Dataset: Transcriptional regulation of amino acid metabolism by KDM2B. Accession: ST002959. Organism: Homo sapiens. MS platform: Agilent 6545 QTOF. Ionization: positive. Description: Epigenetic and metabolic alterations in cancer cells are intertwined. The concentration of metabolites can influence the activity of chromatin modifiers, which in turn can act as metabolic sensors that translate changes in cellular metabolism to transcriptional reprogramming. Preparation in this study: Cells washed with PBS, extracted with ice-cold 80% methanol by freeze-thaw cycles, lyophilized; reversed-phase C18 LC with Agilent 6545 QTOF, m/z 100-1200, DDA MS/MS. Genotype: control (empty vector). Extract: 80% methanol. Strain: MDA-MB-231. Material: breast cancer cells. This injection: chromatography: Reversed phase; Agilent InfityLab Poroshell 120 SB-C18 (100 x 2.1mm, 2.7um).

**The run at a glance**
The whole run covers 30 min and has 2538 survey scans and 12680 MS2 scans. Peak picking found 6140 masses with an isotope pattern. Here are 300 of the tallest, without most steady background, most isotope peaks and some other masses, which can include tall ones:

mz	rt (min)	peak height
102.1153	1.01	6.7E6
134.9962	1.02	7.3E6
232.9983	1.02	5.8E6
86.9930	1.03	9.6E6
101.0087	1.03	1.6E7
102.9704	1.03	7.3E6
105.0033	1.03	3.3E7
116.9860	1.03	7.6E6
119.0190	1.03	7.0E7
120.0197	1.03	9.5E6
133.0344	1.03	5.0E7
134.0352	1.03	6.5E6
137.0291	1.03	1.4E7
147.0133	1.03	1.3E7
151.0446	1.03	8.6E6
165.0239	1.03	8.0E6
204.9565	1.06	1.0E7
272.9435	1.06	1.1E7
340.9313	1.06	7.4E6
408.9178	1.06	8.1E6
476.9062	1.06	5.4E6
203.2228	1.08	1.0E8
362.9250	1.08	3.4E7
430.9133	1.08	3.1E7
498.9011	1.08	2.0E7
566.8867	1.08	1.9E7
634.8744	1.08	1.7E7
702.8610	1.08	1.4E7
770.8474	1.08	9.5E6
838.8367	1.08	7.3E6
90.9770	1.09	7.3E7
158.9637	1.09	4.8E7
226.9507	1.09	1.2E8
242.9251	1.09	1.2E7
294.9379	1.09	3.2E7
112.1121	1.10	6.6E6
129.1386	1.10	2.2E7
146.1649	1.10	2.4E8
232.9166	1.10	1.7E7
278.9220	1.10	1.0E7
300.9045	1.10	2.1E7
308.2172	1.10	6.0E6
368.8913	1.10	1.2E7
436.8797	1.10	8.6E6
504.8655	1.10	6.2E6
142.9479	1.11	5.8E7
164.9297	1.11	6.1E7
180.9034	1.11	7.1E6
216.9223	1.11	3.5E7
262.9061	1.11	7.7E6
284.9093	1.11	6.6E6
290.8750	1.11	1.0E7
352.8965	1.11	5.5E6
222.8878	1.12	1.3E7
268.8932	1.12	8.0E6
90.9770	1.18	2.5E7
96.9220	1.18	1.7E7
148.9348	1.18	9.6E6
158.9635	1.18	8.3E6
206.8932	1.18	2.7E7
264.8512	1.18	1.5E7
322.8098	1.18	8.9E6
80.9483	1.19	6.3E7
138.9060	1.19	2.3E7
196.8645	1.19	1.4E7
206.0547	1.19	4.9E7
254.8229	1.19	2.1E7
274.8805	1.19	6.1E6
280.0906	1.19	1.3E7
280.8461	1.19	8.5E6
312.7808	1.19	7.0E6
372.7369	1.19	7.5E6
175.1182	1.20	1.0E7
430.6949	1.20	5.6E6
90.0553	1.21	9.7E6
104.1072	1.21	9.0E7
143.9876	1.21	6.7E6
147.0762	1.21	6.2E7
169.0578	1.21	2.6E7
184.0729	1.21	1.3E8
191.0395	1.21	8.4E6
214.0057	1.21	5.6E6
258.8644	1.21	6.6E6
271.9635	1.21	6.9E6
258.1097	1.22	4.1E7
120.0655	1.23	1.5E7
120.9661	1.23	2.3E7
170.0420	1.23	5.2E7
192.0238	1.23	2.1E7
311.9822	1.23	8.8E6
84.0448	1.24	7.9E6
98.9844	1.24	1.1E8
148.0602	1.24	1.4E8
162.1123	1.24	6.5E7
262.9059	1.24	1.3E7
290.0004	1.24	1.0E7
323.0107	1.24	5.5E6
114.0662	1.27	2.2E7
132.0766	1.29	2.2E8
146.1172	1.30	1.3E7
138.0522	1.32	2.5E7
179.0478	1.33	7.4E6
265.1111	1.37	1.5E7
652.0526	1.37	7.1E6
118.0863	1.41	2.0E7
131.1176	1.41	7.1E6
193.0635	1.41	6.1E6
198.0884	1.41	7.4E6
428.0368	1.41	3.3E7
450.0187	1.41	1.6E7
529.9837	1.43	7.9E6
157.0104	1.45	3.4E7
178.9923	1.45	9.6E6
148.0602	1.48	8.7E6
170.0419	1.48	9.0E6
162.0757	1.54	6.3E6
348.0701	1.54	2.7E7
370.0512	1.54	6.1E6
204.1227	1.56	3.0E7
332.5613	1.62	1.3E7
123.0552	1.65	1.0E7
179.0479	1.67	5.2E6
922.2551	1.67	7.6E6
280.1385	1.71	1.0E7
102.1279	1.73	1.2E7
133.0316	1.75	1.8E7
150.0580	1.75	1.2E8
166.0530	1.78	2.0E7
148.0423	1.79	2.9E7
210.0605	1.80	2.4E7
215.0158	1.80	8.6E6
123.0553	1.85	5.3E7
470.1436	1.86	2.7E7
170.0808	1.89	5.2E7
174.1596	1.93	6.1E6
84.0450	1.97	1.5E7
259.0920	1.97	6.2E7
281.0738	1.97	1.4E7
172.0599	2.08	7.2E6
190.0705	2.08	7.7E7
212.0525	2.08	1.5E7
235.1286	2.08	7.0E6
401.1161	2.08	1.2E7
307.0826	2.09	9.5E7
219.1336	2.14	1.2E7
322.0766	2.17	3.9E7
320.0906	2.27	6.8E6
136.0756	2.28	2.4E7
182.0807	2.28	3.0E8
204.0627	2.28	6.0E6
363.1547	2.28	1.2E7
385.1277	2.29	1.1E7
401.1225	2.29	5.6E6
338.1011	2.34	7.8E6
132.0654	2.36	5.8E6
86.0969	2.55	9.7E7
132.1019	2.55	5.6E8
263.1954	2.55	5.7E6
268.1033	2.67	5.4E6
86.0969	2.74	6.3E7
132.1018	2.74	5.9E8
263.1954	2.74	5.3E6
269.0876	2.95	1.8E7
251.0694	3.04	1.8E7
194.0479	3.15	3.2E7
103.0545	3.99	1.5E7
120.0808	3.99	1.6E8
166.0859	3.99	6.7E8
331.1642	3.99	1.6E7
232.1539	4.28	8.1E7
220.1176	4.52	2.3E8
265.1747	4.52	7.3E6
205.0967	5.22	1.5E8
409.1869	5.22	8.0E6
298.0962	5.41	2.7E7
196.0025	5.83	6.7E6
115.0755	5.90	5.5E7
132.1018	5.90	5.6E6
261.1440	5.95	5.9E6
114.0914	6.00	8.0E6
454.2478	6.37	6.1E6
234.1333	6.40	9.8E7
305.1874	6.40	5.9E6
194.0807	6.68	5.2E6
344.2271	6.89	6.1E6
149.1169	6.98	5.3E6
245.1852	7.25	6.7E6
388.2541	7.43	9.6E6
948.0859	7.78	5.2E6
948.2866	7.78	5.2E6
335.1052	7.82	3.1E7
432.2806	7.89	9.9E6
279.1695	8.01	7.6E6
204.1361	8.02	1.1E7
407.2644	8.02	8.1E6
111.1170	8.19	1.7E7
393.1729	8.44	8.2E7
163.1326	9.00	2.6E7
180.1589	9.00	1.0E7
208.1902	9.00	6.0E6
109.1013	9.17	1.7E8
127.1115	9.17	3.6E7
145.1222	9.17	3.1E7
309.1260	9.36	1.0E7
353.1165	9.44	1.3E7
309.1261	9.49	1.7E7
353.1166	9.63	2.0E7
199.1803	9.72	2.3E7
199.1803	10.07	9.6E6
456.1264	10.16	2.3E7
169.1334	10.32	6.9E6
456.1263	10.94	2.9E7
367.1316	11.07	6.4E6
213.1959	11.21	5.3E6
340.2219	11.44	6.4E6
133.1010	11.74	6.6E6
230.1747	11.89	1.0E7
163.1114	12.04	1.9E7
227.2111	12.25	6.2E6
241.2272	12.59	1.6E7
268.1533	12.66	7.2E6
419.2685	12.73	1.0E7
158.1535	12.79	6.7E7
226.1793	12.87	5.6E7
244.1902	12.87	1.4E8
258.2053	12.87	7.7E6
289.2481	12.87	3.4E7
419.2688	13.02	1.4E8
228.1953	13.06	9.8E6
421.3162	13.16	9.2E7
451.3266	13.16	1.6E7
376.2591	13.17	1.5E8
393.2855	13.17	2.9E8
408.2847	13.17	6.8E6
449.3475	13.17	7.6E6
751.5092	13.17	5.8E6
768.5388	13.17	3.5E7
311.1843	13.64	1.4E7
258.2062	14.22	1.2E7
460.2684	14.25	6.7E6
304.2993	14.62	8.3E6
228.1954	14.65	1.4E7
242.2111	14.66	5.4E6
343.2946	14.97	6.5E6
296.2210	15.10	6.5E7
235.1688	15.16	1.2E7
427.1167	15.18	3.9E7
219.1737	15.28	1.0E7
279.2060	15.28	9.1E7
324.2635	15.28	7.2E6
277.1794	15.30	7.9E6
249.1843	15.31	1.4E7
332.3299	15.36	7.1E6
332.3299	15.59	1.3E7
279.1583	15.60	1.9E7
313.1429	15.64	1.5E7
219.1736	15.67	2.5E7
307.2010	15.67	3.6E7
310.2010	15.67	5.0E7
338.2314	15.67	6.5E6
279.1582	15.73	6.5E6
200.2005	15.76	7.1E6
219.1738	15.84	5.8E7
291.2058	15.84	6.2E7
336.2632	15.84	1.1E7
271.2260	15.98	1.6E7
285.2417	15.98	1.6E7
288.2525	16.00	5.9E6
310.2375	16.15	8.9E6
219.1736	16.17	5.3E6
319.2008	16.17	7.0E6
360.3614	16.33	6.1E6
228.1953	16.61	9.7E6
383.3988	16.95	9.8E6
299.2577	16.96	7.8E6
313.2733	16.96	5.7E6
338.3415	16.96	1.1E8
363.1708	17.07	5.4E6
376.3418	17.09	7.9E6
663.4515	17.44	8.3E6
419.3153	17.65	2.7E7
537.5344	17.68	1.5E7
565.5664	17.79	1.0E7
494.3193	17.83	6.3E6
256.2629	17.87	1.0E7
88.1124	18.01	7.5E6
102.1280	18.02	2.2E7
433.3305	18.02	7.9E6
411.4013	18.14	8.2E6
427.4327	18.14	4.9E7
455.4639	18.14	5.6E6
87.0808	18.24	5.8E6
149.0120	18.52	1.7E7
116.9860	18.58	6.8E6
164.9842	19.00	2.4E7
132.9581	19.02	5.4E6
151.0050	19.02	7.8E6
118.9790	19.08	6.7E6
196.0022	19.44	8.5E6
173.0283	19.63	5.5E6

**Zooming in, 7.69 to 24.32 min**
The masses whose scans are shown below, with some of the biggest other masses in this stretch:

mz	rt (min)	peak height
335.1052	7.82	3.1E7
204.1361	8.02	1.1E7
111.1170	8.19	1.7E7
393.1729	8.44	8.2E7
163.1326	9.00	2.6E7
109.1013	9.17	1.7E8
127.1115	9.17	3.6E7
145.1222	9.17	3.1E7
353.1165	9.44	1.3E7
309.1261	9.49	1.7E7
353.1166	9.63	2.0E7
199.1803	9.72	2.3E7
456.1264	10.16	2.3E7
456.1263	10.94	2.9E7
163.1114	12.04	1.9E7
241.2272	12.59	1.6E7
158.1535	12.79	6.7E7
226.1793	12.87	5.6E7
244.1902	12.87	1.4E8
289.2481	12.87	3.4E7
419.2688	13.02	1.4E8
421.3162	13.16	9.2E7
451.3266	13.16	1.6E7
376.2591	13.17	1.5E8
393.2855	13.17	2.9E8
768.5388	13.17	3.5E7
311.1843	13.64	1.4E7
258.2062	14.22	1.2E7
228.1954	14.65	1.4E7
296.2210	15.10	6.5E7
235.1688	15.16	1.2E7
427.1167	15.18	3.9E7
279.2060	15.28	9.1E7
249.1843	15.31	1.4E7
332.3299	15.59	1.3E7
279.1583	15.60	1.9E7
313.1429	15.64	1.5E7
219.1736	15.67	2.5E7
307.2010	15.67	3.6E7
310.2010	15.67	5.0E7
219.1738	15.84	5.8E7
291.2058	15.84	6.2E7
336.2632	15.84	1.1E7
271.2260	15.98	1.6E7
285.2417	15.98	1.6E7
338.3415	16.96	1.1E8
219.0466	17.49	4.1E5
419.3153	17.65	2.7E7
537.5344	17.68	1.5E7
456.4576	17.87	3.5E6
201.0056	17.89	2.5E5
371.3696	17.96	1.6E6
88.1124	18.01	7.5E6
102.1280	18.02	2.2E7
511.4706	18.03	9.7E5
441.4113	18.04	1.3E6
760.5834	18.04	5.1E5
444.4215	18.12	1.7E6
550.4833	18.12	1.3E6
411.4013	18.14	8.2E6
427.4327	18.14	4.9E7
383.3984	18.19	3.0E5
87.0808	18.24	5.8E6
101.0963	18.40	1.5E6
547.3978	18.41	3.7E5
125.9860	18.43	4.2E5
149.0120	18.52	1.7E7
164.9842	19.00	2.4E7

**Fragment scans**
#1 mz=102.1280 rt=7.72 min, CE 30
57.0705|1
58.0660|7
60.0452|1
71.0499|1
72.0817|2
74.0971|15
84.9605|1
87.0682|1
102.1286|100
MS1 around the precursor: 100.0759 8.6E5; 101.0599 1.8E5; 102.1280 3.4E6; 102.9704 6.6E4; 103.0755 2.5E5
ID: Mass differences fit C2H4 to 74.0971. Small ions: 74.0971 C4H12N+, 57.0705 C4H9+. Formula: undetermined. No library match.

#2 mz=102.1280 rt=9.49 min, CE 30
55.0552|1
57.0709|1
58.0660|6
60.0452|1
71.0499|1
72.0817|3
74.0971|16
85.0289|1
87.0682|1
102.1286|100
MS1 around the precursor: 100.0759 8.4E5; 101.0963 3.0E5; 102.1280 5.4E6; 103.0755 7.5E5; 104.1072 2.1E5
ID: Mass differences fit C2H4 to 74.0971. Small ions: 74.0971 C4H12N+. Formula: undetermined. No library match.

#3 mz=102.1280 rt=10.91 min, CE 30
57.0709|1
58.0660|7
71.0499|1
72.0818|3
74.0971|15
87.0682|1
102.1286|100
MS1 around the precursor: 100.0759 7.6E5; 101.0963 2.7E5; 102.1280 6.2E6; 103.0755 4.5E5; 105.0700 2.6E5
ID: Mass differences fit C2H4 to 74.0971. Small ions: 74.0971 C4H12N+. Formula: undetermined. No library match.

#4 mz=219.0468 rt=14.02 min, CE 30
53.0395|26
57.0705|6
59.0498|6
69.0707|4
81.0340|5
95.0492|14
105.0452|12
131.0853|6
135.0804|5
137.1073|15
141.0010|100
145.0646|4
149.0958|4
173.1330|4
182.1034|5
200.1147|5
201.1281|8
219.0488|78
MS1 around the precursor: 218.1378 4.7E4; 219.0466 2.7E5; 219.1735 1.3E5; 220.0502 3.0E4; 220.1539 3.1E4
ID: [M+H]+ of C12H10O2S, probably Diphenylsulfone, O=S(=O)(c1ccccc1)c1ccccc1. (p = 0.90). Likely class: Benzene and substituted derivatives.
Candidates for C12H10O2S [M+H]+, with the chance of each:
  Diphenylsulfone, O=S(=O)(c1ccccc1)c1ccccc1 (90%)
  something else (10%)
Assigned peaks:
  53.0395: C4H5+
  81.0340: C5H5O+
  95.0492: C6H7O+
  131.0853: C10H11+ (C2O2S lost)
  141.0010: C6H5O2S+ (*S(=O)(=O)c1ccccc1)
  145.0646: C10H9O+ (C2H2OS lost)
  219.0488: precursor

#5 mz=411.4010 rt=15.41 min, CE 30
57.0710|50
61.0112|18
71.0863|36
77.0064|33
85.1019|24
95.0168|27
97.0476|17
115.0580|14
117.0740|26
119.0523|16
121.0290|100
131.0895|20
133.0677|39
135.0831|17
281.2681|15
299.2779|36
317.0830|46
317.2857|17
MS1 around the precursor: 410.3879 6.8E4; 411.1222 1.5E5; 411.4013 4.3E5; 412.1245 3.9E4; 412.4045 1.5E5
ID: Small ions: 85.1019 C6H13+. Formula: undetermined. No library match.

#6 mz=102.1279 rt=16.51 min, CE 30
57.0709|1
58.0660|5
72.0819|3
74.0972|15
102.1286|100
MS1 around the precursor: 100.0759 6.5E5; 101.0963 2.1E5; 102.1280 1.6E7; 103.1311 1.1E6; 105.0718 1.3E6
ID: [M+H]+ of C6H15N, probably Triethylamine, CCN(CC)CC. (p = 0.78). Likely class: Organonitrogen compounds.
Candidates for C6H15N [M+H]+, with the chance of each:
  Triethylamine, CCN(CC)CC (78%)
  something else (22%)
Assigned peaks:
  58.0660: C3H8N+ (C3H8 lost)
  72.0819: C4H10N+ (C2H6 lost)
  74.0972: C4H12N+ (C2H4 lost)
  102.1286: precursor

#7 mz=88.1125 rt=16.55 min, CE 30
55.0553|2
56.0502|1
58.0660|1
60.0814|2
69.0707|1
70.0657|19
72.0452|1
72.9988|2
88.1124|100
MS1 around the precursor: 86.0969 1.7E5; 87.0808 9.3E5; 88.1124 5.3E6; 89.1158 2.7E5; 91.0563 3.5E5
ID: Mass differences fit C2H4 to 60.0814. Small ions: 60.0814 C3H10N+. Formula: undetermined. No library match.

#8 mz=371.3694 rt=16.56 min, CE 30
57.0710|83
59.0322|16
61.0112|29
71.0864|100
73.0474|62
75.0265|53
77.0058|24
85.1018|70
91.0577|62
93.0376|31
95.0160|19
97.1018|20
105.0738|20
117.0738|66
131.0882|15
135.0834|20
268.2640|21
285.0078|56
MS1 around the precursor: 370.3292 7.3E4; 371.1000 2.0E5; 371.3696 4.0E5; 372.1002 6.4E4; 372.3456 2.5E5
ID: Small ions: 97.1018 C7H13+, 85.1018 C6H13+. Formula: undetermined. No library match.

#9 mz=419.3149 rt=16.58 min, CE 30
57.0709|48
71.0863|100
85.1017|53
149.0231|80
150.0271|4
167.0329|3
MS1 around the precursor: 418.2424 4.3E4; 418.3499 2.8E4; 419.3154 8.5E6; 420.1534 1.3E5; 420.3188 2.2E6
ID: Small ions: 85.1017 C6H13+, 71.0863 C5H11+. Formula: undetermined. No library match.

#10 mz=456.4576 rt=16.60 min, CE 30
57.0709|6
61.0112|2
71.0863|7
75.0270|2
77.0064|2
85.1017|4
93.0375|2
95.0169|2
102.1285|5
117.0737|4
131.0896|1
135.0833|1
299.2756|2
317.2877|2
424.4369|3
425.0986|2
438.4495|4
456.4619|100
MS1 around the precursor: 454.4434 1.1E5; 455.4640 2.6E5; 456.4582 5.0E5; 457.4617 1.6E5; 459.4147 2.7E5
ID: Mass differences fit H2O to 438.4495. Small ions: 102.1285 C6H16N+, 85.1017 C6H13+. Formula: undetermined. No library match.

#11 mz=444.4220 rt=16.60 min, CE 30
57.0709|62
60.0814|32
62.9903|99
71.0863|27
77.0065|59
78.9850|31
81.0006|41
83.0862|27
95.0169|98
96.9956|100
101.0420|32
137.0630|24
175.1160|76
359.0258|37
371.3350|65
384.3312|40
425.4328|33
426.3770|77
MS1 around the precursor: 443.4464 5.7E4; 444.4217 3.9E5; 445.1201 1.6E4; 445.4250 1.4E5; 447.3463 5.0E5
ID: Small ions: 83.0862 C6H11+, 60.0814 C3H10N+. Formula: undetermined. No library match.

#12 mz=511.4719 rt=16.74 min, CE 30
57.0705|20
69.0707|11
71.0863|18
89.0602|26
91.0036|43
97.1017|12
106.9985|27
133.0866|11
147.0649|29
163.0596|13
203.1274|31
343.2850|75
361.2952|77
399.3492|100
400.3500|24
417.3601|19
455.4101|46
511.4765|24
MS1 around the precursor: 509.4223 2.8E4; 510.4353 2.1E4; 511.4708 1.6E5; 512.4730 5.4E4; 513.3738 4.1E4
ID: Small ions: 133.0866 C6H13O3+, 97.1017 C7H13+, 89.0602 C4H9O2+, 57.0705 C4H9+. Often a marker: 89.0602 (polyethylene glycol unit); isomers are possible. Formula: undetermined. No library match.

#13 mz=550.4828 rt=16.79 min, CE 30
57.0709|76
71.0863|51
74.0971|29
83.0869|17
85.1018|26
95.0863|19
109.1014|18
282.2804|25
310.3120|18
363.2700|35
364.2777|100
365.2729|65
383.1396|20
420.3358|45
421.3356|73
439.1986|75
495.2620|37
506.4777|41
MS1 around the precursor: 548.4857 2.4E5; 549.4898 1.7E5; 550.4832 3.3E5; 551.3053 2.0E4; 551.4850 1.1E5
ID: Small ions: 109.1014 C8H13+, 95.0863 C7H11+, 85.1018 C6H13+, 74.0971 C4H12N+. Formula: undetermined. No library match.

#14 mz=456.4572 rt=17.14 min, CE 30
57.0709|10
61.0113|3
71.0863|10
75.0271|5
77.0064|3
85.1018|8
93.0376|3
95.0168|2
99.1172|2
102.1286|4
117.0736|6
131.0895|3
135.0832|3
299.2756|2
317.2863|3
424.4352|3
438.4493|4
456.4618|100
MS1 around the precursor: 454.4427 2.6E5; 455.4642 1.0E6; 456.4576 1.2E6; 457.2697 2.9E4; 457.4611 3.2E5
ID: Mass differences fit H2O to 438.4493. Small ions: 99.1172 C7H15+, 85.1018 C6H13+. Formula: undetermined. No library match.

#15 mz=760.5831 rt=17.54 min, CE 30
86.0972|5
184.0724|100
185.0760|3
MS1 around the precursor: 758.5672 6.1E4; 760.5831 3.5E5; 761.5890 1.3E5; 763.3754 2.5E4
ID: Best ion formula, uncertain: C42H83NO8P+. The call may need more than this one scan.

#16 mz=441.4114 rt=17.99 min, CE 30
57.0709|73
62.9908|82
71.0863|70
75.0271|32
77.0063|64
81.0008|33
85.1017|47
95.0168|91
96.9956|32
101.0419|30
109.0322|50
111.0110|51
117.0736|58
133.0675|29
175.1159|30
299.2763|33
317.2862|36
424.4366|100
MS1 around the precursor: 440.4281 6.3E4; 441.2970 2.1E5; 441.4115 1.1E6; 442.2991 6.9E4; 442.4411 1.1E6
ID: Small ions: 85.1017 C6H13+. Formula: undetermined. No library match.

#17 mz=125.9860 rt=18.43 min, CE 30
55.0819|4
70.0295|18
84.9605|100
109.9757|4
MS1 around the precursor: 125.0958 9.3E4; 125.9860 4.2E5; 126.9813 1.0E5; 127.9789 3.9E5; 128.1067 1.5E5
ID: Likely inorganic or metal-containing ion. (p = 0.65)

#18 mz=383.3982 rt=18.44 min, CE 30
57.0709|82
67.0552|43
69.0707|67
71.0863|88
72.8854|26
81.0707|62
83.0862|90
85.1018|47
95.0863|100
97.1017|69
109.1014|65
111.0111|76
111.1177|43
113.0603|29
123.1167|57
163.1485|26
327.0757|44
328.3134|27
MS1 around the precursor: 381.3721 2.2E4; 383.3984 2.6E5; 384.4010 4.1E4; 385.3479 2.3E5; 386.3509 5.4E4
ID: A weak lead: FA 24:1 amide, C24H47NO, [M+NH4]+. This ion alone may not settle the call. (p = 0.54).
Assigned peaks:
  57.0709: C4H9+
  67.0552: C5H7+
  69.0707: C5H9+
  71.0863: C5H11+
  81.0707: C6H9+
  83.0862: C6H11+
  85.1018: C6H13+
  95.0863: C7H11+
  97.1017: C7H13+
  109.1014: C8H13+
  111.1177: C8H15+
  123.1167: C9H15+
  163.1485: C12H19+

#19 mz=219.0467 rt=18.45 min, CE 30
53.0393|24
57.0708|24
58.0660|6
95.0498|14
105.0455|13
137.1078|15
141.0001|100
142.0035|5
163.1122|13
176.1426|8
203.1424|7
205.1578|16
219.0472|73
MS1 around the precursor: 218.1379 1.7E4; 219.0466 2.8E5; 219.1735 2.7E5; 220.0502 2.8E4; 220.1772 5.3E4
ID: Best ion formula, uncertain: C12H11O2S+. This ion alone may not settle the call. (p = 0.69).
Assigned peaks:
  53.0393: C4H5+
  95.0498: C6H7O+
  141.0001: C6H5O2S+ (C6H6 lost)
  219.0472: precursor

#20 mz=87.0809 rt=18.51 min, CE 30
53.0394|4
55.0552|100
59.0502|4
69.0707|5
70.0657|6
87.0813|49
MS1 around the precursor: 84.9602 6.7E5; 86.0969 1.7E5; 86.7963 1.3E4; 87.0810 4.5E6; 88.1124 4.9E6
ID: Likely formula C5H10O ([M+H]+, ion C5H11O+). (p = 0.85).
Candidates for C5H10O [M+H]+, with the chance of each:
  2-Pentanone, CCCC(C)=O (15%)
  2-methylbutanal, CCC(C)C=O (5%)
  Isovaleraldehyde, CC(C)CC=O (4%)
  Methyl isopropyl ketone, CC(=O)C(C)C (4%)
  something else (72%)
Assigned peaks:
  55.0552: C4H7+ (CH4O lost)
  69.0707: C5H9+ (H2O lost)
  87.0813: precursor

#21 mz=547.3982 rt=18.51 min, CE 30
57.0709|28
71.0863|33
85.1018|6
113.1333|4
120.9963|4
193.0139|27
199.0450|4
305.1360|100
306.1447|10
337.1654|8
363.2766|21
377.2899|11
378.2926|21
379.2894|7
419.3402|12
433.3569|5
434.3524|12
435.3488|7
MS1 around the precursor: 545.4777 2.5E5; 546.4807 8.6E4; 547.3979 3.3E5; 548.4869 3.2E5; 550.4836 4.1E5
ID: Composition C33H55O6+; not identified further.

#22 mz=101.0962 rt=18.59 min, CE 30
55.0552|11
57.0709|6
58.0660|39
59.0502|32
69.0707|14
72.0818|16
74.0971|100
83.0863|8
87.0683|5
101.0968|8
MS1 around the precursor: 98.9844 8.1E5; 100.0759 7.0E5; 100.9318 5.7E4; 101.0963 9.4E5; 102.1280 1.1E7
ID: Best ion formula, uncertain: C6H13O+. The call may need more than this one scan. Some main peaks are unassigned, so the spectrum may be mixed.

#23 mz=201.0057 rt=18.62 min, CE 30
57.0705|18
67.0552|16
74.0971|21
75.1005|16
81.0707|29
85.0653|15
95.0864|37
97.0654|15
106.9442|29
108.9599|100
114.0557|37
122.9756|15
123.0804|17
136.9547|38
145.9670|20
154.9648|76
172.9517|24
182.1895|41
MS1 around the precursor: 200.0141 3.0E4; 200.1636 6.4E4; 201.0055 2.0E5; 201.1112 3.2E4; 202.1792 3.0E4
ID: Likely metal adduct ion. (p = 0.55)

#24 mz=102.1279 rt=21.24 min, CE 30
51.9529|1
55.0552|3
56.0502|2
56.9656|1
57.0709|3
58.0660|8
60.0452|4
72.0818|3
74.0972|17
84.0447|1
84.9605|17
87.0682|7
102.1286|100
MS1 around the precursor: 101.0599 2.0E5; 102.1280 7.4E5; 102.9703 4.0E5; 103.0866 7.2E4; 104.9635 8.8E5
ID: Best ion formula, uncertain: C6H16N+. (p = 0.66).
Candidates for C6H15N [M+H]+, with the chance of each:
  Triethylamine, CCN(CC)CC (39%)
  something else (61%)
Assigned peaks:
  55.0552: C4H7+
  57.0709: C4H9+ (C2H7N lost)
  58.0660: C3H8N+ (C3H8 lost)
  72.0818: C4H10N+ (C2H6 lost)
  74.0972: C4H12N+ (C2H4 lost)
  102.1286: precursor

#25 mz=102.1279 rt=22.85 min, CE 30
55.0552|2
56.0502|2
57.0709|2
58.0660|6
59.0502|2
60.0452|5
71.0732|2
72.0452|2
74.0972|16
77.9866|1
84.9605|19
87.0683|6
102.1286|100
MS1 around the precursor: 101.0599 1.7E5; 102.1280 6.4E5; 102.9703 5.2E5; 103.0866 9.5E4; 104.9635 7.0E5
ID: Best ion formula, uncertain: C6H16N+.

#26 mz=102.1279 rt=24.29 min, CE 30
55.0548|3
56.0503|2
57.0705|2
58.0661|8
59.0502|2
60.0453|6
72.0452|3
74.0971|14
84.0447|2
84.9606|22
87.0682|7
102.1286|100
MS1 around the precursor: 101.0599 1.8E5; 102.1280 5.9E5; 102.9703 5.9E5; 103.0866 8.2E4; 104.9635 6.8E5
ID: Best ion formula, uncertain: C6H16N+.

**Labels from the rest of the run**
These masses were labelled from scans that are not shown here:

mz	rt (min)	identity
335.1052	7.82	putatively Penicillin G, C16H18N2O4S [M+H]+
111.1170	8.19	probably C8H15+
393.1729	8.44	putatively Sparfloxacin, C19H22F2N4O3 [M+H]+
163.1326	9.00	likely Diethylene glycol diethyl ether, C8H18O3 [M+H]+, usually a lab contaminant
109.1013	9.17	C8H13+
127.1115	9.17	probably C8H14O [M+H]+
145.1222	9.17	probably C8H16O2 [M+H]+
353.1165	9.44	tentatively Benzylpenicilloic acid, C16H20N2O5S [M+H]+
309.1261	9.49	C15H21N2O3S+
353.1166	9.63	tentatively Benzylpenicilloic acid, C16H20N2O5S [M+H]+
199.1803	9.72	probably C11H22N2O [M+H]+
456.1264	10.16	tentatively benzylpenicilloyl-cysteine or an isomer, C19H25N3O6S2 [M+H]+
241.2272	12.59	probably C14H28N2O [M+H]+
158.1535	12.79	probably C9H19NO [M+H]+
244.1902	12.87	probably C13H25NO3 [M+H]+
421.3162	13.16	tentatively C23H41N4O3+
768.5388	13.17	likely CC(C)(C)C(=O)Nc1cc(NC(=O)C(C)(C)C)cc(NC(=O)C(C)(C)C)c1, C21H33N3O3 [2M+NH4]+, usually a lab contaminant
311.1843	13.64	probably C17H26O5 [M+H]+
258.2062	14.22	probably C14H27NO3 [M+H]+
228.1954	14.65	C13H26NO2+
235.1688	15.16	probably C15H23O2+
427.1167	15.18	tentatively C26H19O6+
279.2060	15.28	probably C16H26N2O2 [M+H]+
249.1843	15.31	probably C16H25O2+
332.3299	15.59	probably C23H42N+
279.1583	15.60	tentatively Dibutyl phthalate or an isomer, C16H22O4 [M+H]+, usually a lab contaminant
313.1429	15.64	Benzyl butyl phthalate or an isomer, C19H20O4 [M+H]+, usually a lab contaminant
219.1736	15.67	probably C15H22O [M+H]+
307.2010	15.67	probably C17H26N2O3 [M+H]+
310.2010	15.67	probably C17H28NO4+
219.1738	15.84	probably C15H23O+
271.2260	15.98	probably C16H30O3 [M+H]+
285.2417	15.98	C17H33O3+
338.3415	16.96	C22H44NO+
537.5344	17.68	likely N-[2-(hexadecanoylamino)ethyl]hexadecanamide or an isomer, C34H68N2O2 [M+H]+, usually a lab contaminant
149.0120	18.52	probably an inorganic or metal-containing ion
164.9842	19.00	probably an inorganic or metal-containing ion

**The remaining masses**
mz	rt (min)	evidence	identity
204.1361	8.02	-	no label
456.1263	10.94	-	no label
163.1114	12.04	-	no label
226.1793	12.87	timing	probably [M+H-H2O]+ of the molecule that gives 244.1902 (C13H25NO3)
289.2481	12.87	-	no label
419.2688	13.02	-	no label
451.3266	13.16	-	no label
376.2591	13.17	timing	probably [M+H]+ of the molecule that gives 768.5388 (C21H33N3O3), usually a lab contaminant
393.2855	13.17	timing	probably [M+NH4]+ of the molecule that gives 768.5388 (C21H33N3O3), usually a lab contaminant
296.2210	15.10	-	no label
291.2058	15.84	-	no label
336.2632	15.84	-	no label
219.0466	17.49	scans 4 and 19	likely Diphenylsulfone, C12H10O2S [M+H]+, usually a lab contaminant
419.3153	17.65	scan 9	no label
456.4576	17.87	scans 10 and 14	no label
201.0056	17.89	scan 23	probably a metal adduct ion
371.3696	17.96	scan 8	no label
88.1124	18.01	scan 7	no label
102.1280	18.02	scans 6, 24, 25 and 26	likely Triethylamine, C6H15N [M+H]+, usually a lab contaminant
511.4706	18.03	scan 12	no label
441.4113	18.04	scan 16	no label
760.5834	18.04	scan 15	tentatively C42H83NO8P+
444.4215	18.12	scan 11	no label
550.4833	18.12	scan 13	no label
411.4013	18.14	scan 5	no label
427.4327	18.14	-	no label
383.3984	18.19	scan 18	tentatively FA 24:1 amide, C24H47NO [M+NH4]+, usually a lab contaminant
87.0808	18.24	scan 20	probably C5H10O [M+H]+
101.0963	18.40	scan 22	tentatively C6H13O+ (the spectrum may be mixed)
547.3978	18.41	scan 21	probably C33H55O6+
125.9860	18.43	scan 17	probably an inorganic or metal-containing ion

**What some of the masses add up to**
- At 12.87 min, 2 masses probably come from one molecule, C13H25NO3: 244.1902 [M+H]+ and 226.1793 [M+H-H2O]+.
- At 13.17 min, 3 masses probably come from one molecule, likely CC(C)(C)C(=O)Nc1cc(NC(=O)C(C)(C)C)cc(NC(=O)C(C)(C)C)c1 (C21H33N3O3), usually a lab contaminant: 768.5388 [2M+NH4]+, 376.2591 [M+H]+ and 393.2855 [M+NH4]+.